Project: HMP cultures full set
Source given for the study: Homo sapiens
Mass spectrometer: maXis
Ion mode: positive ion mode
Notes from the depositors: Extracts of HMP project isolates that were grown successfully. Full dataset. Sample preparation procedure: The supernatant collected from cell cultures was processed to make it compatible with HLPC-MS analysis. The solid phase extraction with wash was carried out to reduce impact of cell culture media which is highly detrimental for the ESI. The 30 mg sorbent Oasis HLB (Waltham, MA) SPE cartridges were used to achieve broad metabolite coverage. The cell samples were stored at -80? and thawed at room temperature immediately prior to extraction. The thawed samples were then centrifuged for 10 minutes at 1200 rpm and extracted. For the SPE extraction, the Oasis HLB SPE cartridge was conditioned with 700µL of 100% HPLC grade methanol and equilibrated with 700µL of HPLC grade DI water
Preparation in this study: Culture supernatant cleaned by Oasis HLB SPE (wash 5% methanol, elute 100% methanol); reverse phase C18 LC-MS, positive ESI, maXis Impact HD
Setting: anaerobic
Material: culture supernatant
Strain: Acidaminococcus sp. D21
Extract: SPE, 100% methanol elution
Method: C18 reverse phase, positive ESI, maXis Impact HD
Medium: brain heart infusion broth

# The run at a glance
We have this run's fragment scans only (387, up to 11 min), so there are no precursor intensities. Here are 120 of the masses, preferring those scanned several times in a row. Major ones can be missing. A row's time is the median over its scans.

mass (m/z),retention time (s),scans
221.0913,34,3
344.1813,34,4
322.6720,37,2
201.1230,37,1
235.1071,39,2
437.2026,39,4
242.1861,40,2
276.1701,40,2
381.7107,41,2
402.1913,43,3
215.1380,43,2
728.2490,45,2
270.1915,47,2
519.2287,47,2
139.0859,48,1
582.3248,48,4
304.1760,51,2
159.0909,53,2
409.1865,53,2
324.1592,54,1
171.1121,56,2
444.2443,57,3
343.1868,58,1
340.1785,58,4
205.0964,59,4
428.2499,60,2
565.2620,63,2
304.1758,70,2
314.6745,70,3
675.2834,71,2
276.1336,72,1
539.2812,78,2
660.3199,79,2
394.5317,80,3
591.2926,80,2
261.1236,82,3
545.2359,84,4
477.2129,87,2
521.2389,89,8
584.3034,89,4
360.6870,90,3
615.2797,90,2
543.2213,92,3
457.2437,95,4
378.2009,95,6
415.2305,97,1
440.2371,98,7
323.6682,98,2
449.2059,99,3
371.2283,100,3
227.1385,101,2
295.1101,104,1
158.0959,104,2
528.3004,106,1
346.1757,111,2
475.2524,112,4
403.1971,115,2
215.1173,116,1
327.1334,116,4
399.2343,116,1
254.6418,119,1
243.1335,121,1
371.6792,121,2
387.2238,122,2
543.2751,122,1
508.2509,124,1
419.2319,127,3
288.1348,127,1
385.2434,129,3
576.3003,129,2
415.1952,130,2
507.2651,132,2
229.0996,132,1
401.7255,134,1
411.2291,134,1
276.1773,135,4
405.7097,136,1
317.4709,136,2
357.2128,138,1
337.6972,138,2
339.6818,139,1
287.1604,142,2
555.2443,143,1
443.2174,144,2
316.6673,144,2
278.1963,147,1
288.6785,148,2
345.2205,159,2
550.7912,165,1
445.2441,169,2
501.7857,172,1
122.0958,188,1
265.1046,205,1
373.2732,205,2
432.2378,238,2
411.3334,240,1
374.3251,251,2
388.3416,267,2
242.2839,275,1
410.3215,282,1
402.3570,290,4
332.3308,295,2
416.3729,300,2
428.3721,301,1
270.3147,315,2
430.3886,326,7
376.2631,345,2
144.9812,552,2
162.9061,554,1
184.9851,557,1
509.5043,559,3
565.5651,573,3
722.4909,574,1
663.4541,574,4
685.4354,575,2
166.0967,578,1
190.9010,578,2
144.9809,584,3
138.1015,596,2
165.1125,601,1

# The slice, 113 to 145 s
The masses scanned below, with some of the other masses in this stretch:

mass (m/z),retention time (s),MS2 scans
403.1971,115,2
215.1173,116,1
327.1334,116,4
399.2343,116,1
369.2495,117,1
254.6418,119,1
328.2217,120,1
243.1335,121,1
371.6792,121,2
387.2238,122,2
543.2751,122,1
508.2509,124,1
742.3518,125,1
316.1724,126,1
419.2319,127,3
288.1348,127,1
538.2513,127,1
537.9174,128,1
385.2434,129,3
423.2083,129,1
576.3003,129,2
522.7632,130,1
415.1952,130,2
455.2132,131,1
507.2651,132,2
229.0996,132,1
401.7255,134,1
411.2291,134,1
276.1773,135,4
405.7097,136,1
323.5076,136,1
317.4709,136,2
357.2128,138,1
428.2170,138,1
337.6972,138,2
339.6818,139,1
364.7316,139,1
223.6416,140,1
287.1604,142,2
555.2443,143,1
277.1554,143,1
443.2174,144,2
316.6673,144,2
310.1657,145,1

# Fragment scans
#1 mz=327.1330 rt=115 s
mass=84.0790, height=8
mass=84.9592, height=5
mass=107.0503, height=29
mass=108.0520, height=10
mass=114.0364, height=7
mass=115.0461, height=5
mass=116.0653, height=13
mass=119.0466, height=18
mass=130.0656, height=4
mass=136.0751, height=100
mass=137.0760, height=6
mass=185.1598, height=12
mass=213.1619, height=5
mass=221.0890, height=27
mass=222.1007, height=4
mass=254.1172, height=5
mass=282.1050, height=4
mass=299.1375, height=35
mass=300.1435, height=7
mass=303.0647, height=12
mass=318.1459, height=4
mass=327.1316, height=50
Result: Ion C18H19N2O4+, likely [M+H]+ of C18H18N2O4; structure open. A better scan would help confirm this.
Chance of each structure for C18H18N2O4 [M+H]+:
35% O=C1NC(Cc2ccc(O)cc2)C(=O)NC1Cc1ccc(O)cc1
65% not listed
Peak formulas, by exact mass:
130.0656: C9H8N+
136.0751: C8H10NO+
254.1172: C16H16NO2+ (C2H3NO2 lost)
299.1375: C17H19N2O3+ (CO lost)
327.1316: C18H19N2O4+ precursor

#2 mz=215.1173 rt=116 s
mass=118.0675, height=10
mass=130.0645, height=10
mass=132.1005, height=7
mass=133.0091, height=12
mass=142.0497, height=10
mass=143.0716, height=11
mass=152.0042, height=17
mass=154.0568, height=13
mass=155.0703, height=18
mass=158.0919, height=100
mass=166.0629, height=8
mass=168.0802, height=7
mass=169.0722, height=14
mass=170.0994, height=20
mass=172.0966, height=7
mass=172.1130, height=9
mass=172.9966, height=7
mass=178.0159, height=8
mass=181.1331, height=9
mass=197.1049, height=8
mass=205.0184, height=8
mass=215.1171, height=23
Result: Ion formula probably C13H15N2O+. Some main peaks are unassigned, so the spectrum may be mixed.

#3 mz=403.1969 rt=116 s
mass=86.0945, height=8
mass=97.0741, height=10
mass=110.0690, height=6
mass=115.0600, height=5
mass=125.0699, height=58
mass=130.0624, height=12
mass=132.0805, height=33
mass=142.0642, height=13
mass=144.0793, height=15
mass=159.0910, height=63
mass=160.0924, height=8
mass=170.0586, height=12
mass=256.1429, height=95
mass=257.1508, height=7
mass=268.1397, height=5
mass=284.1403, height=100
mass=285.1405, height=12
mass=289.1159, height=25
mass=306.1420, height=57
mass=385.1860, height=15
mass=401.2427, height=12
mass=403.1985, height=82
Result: [M+H]+ of C20H26N4O5; a weak lead is CC(O)C(NC(=O)C(Cc1c[nH]c2ccccc12)NC(=O)C1CCCN1)C(=O)O or something close to it. Likely class: Carboxylic acids and derivatives.
Peak formulas, by exact mass:
125.0699: C6H9N2O+
132.0805: C9H10N+
142.0642: C10H8N+
144.0793: C10H10N+
159.0910: C10H11N2+
170.0586: C11H8NO+
256.1429: C15H18N3O+
289.1159: C15H17N2O4+
306.1420: C15H20N3O4+ (C5H7NO lost)
385.1860: C20H25N4O4+ (H2O lost)
403.1985: C20H27N4O5+ precursor

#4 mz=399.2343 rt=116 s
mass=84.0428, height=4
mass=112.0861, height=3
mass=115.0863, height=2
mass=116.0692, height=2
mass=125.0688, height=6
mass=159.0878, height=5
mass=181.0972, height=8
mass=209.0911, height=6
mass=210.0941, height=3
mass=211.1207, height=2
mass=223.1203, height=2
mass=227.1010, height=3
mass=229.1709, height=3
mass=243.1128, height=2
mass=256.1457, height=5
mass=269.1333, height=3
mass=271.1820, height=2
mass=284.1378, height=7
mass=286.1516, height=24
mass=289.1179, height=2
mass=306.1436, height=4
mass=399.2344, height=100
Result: Ion C17H31N6O5+, likely [M+H]+ of C17H30N6O5; structure open.
Peak formulas, by exact mass:
112.0861: C5H10N3+
115.0863: C5H11N2O+
159.0878: C5H11N4O2+
181.0972: C9H13N2O2+
209.0911: C10H13N2O3+
227.1010: C10H15N2O4+
229.1709: C15H21N2+
243.1128: C14H15N2O2+
256.1457: C15H18N3O+
269.1333: C10H17N6O3+
284.1378: C16H18N3O2+
306.1436: C15H20N3O4+
399.2344: C17H31N6O5+ precursor

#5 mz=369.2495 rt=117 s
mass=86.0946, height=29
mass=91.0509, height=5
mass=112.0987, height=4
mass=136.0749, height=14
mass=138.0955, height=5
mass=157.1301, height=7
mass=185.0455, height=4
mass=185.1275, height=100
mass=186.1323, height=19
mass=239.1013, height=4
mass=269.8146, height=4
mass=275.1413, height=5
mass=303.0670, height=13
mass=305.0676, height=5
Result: Ion formula probably C18H33N4O4+.
Peak formulas, by exact mass:
91.0509: C2H7N2O2+
136.0749: C8H10NO+
185.1275: C9H17N2O2+
239.1013: C11H15N2O4+

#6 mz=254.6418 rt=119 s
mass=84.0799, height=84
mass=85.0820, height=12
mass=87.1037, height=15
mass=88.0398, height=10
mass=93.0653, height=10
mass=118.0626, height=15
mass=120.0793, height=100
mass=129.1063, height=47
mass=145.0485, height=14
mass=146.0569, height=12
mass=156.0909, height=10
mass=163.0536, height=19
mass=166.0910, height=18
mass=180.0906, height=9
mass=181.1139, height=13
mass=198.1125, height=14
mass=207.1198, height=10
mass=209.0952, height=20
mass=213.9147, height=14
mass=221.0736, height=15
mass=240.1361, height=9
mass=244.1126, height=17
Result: No formula scored well. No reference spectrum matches.

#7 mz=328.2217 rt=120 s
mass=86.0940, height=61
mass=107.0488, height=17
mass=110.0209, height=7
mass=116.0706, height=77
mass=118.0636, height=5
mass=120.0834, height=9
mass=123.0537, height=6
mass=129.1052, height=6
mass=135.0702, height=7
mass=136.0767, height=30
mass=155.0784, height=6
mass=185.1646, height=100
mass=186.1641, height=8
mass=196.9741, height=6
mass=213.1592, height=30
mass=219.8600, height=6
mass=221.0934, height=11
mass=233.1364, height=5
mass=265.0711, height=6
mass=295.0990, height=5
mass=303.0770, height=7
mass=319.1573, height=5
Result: Ion C16H30N3O4+, likely [M+H]+ of C16H29N3O4; structure open. A better scan would help confirm this.
Chance of each structure for C16H29N3O4 [M+H]+:
4% Val-Leu-Pro, CC(C)CC(NC(=O)C(N)C(C)C)C(=O)N1CCCC1C(=O)O
4% Val-Ile-Pro, CCC(C)C(NC(=O)C(N)C(C)C)C(=O)N1CCCC1C(=O)O
4% Ile-Val-Pro, CCC(C)C(N)C(=O)NC(C(=O)N1CCCC1C(=O)O)C(C)C
3% Leu-Val-Pro, CC(C)CC(N)C(=O)NC(C(=O)N1CCCC1C(=O)O)C(C)C
85% not listed
Peak formulas, by exact mass:
107.0488: C7H7O+
116.0706: C5H10NO2+
118.0636: C8H8N+
123.0537: C6H7N2O+
185.1646: C10H21N2O+
213.1592: C11H21N2O2+

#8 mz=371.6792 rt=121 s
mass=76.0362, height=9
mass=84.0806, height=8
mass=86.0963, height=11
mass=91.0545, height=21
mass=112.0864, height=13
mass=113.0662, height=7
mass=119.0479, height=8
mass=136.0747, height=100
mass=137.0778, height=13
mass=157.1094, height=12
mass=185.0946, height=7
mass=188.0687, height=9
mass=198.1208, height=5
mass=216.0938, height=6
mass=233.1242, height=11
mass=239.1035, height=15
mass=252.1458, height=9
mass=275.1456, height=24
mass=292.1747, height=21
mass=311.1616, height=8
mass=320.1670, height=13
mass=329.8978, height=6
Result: Low-mass fragments fit 91.0545 C7H7+, 86.0963 C5H12N+, 84.0806 C5H10N+. Possible markers: 91.0545 (benzyl or tropylium). No formula scored well. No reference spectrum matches.

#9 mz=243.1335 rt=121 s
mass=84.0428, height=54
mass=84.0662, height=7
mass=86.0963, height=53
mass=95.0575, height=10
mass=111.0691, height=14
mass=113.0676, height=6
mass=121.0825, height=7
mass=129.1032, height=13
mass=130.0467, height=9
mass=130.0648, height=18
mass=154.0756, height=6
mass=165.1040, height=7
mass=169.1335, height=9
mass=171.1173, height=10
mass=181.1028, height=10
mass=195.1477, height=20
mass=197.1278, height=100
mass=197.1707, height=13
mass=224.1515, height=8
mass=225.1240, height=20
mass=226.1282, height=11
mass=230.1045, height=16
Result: Ion C11H19N2O4+, likely [M+H]+ of C11H18N2O4; structure open. A better scan would help confirm this.
Chance of each structure for C11H18N2O4 [M+H]+:
18% Pyroglutamylleucine, CC(C)CC(NC(=O)C1CCC(=O)N1)C(=O)O
5% PyroglutamylIsoleucine, CCC(C)C(NC(=O)C1CCC(=O)N1)C(=O)O
77% not listed
Peak formulas, by exact mass:
86.0963: C5H12N+
130.0648: C9H8N+
169.1335: C9H17N2O+ (C2H2O3 lost)
197.1278: C10H17N2O2+ (CH2O2 lost)
225.1240: C11H17N2O3+ (H2O lost)

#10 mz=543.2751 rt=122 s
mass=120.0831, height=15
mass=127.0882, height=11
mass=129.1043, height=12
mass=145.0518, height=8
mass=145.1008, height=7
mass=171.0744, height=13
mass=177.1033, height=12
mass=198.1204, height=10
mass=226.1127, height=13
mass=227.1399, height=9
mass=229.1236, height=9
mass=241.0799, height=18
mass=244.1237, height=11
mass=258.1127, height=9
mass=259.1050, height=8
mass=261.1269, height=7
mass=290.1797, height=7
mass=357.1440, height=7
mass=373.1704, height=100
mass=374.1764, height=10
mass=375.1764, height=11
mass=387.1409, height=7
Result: Ion C23H39N6O9+, likely [M+H]+ of C23H38N6O9; structure open. A better scan would help confirm this.
Peak formulas, by exact mass:
145.1008: C11H13+
171.0744: C5H9N5O2+•
226.1127: C5H16N5O5+
227.1399: C11H19N2O3+
244.1237: C5H18N5O6+
258.1127: C15H16NO3+
261.1269: C19H17O+
290.1797: C11H24N5O4+
373.1704: C15H25N4O7+

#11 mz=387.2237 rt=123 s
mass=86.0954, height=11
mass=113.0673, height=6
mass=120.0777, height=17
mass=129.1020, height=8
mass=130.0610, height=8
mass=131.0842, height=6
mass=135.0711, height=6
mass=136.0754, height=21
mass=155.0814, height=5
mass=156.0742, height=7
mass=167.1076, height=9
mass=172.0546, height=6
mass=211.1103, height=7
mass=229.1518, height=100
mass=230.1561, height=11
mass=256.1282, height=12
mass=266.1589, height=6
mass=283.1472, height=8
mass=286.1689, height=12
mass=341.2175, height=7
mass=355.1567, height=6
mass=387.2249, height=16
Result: Ion formula probably C17H31N4O6+.

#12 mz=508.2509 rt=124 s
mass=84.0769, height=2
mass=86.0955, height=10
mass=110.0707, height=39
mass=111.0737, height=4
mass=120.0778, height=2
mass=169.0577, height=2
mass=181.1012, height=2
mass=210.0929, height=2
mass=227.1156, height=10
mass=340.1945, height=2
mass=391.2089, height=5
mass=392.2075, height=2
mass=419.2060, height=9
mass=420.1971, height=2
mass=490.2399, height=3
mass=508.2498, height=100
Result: Ion C22H34N7O7+, likely [M+H]+ of C22H33N7O7; structure open. Likely class: Polypeptides.
Chance of each structure for C22H33N7O7 [M+H]+:
7% CC(C)CC(NC(=O)CNC(=O)C1CCC(=O)N1)C(=O)NC(Cc1cnc[nH]1)C(=O)NC(C)C(=O)O (in silico)
5% CCC(C)C(NC(=O)CNC(=O)C1CCC(=O)N1)C(=O)NC(Cc1cnc[nH]1)C(=O)NC(C)C(=O)O (in silico)
88% not listed
Peak formulas, by exact mass:
86.0955: C5H12N+
110.0707: C5H8N3+
181.1012: C14H13+
391.2089: C18H27N6O4+
420.1971: C18H26N7O5+ (C4H8O2 lost)
490.2399: C22H32N7O6+ (H2O lost)
508.2498: C22H34N7O7+ precursor

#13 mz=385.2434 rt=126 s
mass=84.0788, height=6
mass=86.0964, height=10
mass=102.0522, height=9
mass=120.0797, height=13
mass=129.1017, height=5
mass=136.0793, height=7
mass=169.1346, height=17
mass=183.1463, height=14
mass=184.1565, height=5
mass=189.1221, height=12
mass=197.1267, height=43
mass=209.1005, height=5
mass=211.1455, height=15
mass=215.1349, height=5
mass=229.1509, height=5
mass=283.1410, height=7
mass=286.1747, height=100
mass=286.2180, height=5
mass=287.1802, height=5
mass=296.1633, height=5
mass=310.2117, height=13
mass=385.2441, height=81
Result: Ion C18H33N4O5+, likely [M+H]+ of C18H32N4O5; structure open.
Chance of each structure for C18H32N4O5 [M+H]+:
7% CC(C)CC(NC(=O)C1CCCN1C(=O)C(N)C(C)C)C(=O)NCC(=O)O (in silico)
4% CCC(C)C(NC(=O)C1CCCN1C(=O)C(N)C(C)C)C(=O)NCC(=O)O (in silico)
89% not listed
Peak formulas, by exact mass:
86.0964: C5H12N+
120.0797: C8H10N+
129.1017: C6H13N2O+
189.1221: C8H17N2O3+
197.1267: C10H17N2O2+
286.1747: C13H24N3O4+ (C5H9NO lost)
310.2117: C16H28N3O3+ (C2H5NO2 lost)
385.2441: C18H33N4O5+ precursor

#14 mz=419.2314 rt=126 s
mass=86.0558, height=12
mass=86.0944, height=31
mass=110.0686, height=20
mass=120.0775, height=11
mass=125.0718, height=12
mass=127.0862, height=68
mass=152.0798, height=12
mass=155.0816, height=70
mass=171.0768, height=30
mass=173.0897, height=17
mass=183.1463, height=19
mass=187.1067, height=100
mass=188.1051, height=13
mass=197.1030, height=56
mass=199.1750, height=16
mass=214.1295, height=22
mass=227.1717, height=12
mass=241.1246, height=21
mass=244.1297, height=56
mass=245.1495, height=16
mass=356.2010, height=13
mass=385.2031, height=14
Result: Low-mass fragments fit 125.0718 C6H9N2O+. No formula scored well. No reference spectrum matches.

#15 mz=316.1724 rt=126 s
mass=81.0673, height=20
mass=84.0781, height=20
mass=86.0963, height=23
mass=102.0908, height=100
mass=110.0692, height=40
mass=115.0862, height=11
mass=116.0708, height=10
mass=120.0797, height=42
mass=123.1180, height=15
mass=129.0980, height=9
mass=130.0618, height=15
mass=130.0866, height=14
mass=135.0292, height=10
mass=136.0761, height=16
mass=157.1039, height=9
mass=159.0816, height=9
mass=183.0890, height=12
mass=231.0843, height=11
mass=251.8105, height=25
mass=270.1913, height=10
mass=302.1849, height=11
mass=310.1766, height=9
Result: Low-mass fragments fit 136.0761 C8H10NO+, 130.0866 C6H12NO2+, 116.0708 C5H10NO2+, 115.0862 C5H11N2O+, 86.0963 C5H12N+. Possible markers: 136.0761 (tyrosine immonium), 86.0963 (leucine or isoleucine immonium). No formula scored well. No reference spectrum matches.

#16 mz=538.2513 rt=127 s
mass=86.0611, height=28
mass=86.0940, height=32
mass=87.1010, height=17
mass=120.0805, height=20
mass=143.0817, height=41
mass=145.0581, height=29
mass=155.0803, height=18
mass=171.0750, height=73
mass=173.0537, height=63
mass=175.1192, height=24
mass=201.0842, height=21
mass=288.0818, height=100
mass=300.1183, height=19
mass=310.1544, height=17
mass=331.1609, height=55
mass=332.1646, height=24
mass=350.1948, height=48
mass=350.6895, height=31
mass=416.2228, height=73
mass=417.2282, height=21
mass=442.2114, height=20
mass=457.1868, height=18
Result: Low-mass fragments fit 120.0805 C8H10N+. Possible markers: 120.0805 (phenylalanine immonium). No formula scored well. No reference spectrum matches.

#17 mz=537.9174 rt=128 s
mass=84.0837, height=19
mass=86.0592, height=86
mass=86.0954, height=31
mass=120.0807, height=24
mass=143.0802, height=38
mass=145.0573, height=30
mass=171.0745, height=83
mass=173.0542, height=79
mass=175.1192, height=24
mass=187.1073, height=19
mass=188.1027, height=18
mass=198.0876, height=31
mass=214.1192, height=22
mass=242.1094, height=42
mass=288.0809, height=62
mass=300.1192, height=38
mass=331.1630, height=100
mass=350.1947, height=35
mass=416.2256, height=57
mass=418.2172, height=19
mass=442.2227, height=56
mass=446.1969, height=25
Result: Low-mass fragments fit 173.0542 C6H9N2O4+, 120.0807 C8H10N+, 86.0954 C5H12N+, 86.0592 C4H8NO+. Possible markers: 120.0807 (phenylalanine immonium), 86.0954 (leucine or isoleucine immonium). No formula scored well. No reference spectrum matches.

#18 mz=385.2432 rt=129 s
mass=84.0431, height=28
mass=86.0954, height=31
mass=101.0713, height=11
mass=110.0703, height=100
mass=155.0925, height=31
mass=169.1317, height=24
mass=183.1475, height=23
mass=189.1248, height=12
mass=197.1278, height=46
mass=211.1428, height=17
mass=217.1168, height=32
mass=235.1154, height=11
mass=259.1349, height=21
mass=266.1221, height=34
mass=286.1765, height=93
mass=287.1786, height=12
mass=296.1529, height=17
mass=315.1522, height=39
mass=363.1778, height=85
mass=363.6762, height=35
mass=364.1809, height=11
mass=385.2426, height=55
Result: Ion C18H33N4O5+, likely [M+H]+ of C18H32N4O5; structure open. Likely class: Polypeptides. A better scan would help confirm this.
Chance of each structure for C18H32N4O5 [M+H]+:
5% CC(C)CC(NC(=O)C1CCCN1C(=O)C(N)C(C)C)C(=O)NCC(=O)O (in silico)
5% CCC(C)C(NC(=O)C1CCCN1C(=O)C(N)C(C)C)C(=O)NCC(=O)O (in silico)
90% not listed
Peak formulas, by exact mass:
86.0954: C5H12N+
101.0713: C4H9N2O+
110.0703: C5H8N3+
155.0925: C6H11N4O+
169.1317: C9H17N2O+
183.1475: C10H19N2O+
189.1248: C11H15N3+•
197.1278: C10H17N2O2+
211.1428: C11H19N2O2+
217.1168: C9H17N2O4+
286.1765: C13H24N3O4+ (C5H9NO lost)
385.2426: C18H33N4O5+ precursor

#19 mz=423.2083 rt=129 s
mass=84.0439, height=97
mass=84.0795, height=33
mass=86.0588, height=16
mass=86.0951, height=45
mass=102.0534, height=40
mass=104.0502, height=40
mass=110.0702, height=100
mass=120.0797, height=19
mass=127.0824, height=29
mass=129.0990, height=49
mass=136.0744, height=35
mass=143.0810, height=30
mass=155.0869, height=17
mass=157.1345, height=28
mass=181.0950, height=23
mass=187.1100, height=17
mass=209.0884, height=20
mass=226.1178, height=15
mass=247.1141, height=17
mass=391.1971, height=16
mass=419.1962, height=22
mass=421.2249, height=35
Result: Low-mass fragments fit 104.0502 C7H6N+, 102.0534 C4H8NO2+, 86.0951 C5H12N+, 86.0588 C4H8NO+, 84.0795 C5H10N+, 84.0439 C4H6NO+. Possible markers: 86.0951 (leucine or isoleucine immonium), 84.0795 (lysine or pipecolate immonium), 84.0439 (glutamate or glutamine fragment). No formula scored well. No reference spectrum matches.

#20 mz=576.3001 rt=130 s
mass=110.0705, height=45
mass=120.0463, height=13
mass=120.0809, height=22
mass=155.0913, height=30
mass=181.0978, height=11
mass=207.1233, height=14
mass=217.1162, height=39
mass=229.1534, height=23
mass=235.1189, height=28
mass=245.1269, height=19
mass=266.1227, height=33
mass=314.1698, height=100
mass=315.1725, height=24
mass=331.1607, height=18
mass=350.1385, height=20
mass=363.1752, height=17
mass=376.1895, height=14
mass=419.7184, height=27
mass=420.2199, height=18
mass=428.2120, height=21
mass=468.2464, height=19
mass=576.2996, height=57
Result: Ion formula probably C28H42N5O8+. A better scan would help confirm this.
Peak formulas, by exact mass:
110.0705: C5H8N3+
120.0809: C8H10N+
155.0913: C6H11N4O+
181.0978: C9H13N2O2+
229.1534: C11H21N2O3+
235.1189: C11H15N4O2+
245.1269: C14H17N2O2+
314.1698: C14H24N3O5+
331.1607: C13H23N4O6+
363.1752: C15H27N2O8+
376.1895: C21H28O6+•
428.2120: C18H30N5O7+
576.2996: C28H42N5O8+ precursor

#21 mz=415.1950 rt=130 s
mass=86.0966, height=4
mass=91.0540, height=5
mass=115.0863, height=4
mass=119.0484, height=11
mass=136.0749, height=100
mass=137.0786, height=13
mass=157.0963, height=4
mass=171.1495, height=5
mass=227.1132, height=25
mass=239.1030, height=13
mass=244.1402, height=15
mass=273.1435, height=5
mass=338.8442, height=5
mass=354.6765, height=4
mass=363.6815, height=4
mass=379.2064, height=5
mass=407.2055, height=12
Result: Ion formula probably C21H27N4O5+. A better scan would help confirm this.
Peak formulas, by exact mass:
86.0966: C5H12N+
91.0540: C7H7+
115.0863: C5H11N2O+
119.0484: C8H7O+
136.0749: C8H10NO+
157.0963: C7H13N2O2+
171.1495: C9H19N2O+
227.1132: C9H15N4O3+
239.1030: C11H15N2O4+
273.1435: C12H21N2O5+

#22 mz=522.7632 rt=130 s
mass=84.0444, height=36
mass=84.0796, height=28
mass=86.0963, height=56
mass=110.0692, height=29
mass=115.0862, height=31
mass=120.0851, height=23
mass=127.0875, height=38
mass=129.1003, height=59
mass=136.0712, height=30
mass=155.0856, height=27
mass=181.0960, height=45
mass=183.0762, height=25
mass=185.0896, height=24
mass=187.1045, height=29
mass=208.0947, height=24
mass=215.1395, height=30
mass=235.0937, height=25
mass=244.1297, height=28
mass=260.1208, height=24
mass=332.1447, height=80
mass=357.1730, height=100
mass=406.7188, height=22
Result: Low-mass fragments fit 155.0856 C12H11+, 115.0862 C5H11N2O+, 86.0963 C5H12N+, 84.0796 C5H10N+, 84.0444 C4H6NO+. Possible markers: 86.0963 (leucine or isoleucine immonium), 84.0796 (lysine or pipecolate immonium), 84.0444 (glutamate or glutamine fragment). No formula scored well. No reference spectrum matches.

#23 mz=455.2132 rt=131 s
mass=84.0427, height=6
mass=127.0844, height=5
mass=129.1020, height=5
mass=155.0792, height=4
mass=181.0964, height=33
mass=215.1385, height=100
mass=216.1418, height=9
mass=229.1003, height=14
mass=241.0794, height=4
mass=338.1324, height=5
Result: Ion C20H31N4O8+, likely [M+H]+ of C20H30N4O8; structure open.
Chance of each structure for C20H30N4O8 [M+H]+:
21% CC(C)C(NC(=O)C1CCCN1C(=O)C(CCC(=O)O)NC(=O)C1CCC(=O)N1)C(=O)O (in silico)
79% not listed
Peak formulas, by exact mass:
129.1020: C6H13N2O+
181.0964: C9H13N2O2+
215.1385: C10H19N2O3+
229.1003: C18H13+
241.0794: C10H13N2O5+
338.1324: C15H20N3O6+

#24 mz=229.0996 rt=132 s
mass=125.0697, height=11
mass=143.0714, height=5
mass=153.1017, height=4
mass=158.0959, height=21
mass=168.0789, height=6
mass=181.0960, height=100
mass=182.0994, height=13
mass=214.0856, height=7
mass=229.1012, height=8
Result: [M+H]+ of C10H16N2O2S; a weak lead is cyclo(methionylpropyl), CSCCC1NC(=O)C2CCCN2C1=O or something close to it. Likely class: Carboxylic acids and derivatives.
Peak formulas, by exact mass:
125.0697: C6H9N2O+
153.1017: C8H13N2O+ (C2H4OS lost)
181.0960: C9H13N2O2+ (CH4S lost)
229.1012: C10H17N2O2S+ precursor

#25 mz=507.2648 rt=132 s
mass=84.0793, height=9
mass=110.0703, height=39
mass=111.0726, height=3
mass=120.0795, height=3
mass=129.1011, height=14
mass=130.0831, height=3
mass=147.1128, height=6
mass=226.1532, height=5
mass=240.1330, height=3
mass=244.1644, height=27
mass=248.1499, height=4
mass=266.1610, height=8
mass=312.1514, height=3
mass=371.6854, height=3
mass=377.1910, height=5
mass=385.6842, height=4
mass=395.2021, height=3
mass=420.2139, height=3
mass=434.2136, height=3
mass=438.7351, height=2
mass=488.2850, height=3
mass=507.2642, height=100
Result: Low-mass fragments fit 84.0793 C5H10N+. Possible markers: 84.0793 (lysine or pipecolate immonium). No formula scored well. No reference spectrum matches.

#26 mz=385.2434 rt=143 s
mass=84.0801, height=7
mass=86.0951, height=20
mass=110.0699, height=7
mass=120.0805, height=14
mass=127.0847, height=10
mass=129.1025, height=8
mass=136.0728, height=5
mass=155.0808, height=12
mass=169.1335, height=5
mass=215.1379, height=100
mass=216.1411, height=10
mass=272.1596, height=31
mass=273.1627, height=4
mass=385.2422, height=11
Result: Ion C18H33N4O5+, likely [M+H]+ of C18H32N4O5; structure open.
Chance of each structure for C18H32N4O5 [M+H]+:
11% CCC(C)C(N)C(=O)NCC(=O)N1CCCC1C(=O)NC(C(=O)O)C(C)C (in silico)
11% CC(C)CC(N)C(=O)NCC(=O)N1CCCC1C(=O)NC(C(=O)O)C(C)C (in silico)
78% not listed
Peak formulas, by exact mass:
84.0801: C5H10N+
86.0951: C5H12N+
110.0699: C5H8N3+
120.0805: C8H10N+
129.1025: C6H13N2O+
155.0808: C7H11N2O2+
169.1335: C9H17N2O+
215.1379: C10H19N2O3+
272.1596: C12H22N3O4+
385.2422: C18H33N4O5+ precursor

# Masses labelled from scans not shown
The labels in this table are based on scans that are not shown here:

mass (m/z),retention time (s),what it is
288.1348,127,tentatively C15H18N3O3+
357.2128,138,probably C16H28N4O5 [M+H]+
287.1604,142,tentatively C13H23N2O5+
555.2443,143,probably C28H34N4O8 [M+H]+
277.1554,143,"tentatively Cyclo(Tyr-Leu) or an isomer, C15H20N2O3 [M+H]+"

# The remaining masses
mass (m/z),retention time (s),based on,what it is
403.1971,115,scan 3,"tentatively CC(O)C(NC(=O)C(Cc1c[nH]c2ccccc12)NC(=O)C1CCCN1)C(=O)O or an isomer, C20H26N4O5 [M+H]+"
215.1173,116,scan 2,tentatively C13H15N2O+ (the spectrum may be mixed)
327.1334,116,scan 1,probably C18H18N2O4 [M+H]+
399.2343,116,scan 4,probably C17H30N6O5 [M+H]+
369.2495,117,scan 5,tentatively C18H33N4O4+
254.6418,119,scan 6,unlabelled
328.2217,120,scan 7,probably C16H29N3O4 [M+H]+
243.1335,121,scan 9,probably C11H18N2O4 [M+H]+
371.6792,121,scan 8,unlabelled
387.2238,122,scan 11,tentatively C17H31N4O6+
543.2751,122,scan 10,probably C23H38N6O9 [M+H]+
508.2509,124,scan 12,probably C22H33N7O7 [M+H]+
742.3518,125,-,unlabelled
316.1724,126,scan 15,unlabelled
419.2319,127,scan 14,unlabelled
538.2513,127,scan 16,unlabelled
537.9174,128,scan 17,unlabelled
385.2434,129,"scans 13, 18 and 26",probably C18H32N4O5 [M+H]+
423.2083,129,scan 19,unlabelled
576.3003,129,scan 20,tentatively C28H42N5O8+
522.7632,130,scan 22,unlabelled
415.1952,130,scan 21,tentatively C21H27N4O5+
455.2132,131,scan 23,probably C20H30N4O8 [M+H]+
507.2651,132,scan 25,unlabelled
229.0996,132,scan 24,"tentatively cyclo(methionylpropyl) or an isomer, C10H16N2O2S [M+H]+"
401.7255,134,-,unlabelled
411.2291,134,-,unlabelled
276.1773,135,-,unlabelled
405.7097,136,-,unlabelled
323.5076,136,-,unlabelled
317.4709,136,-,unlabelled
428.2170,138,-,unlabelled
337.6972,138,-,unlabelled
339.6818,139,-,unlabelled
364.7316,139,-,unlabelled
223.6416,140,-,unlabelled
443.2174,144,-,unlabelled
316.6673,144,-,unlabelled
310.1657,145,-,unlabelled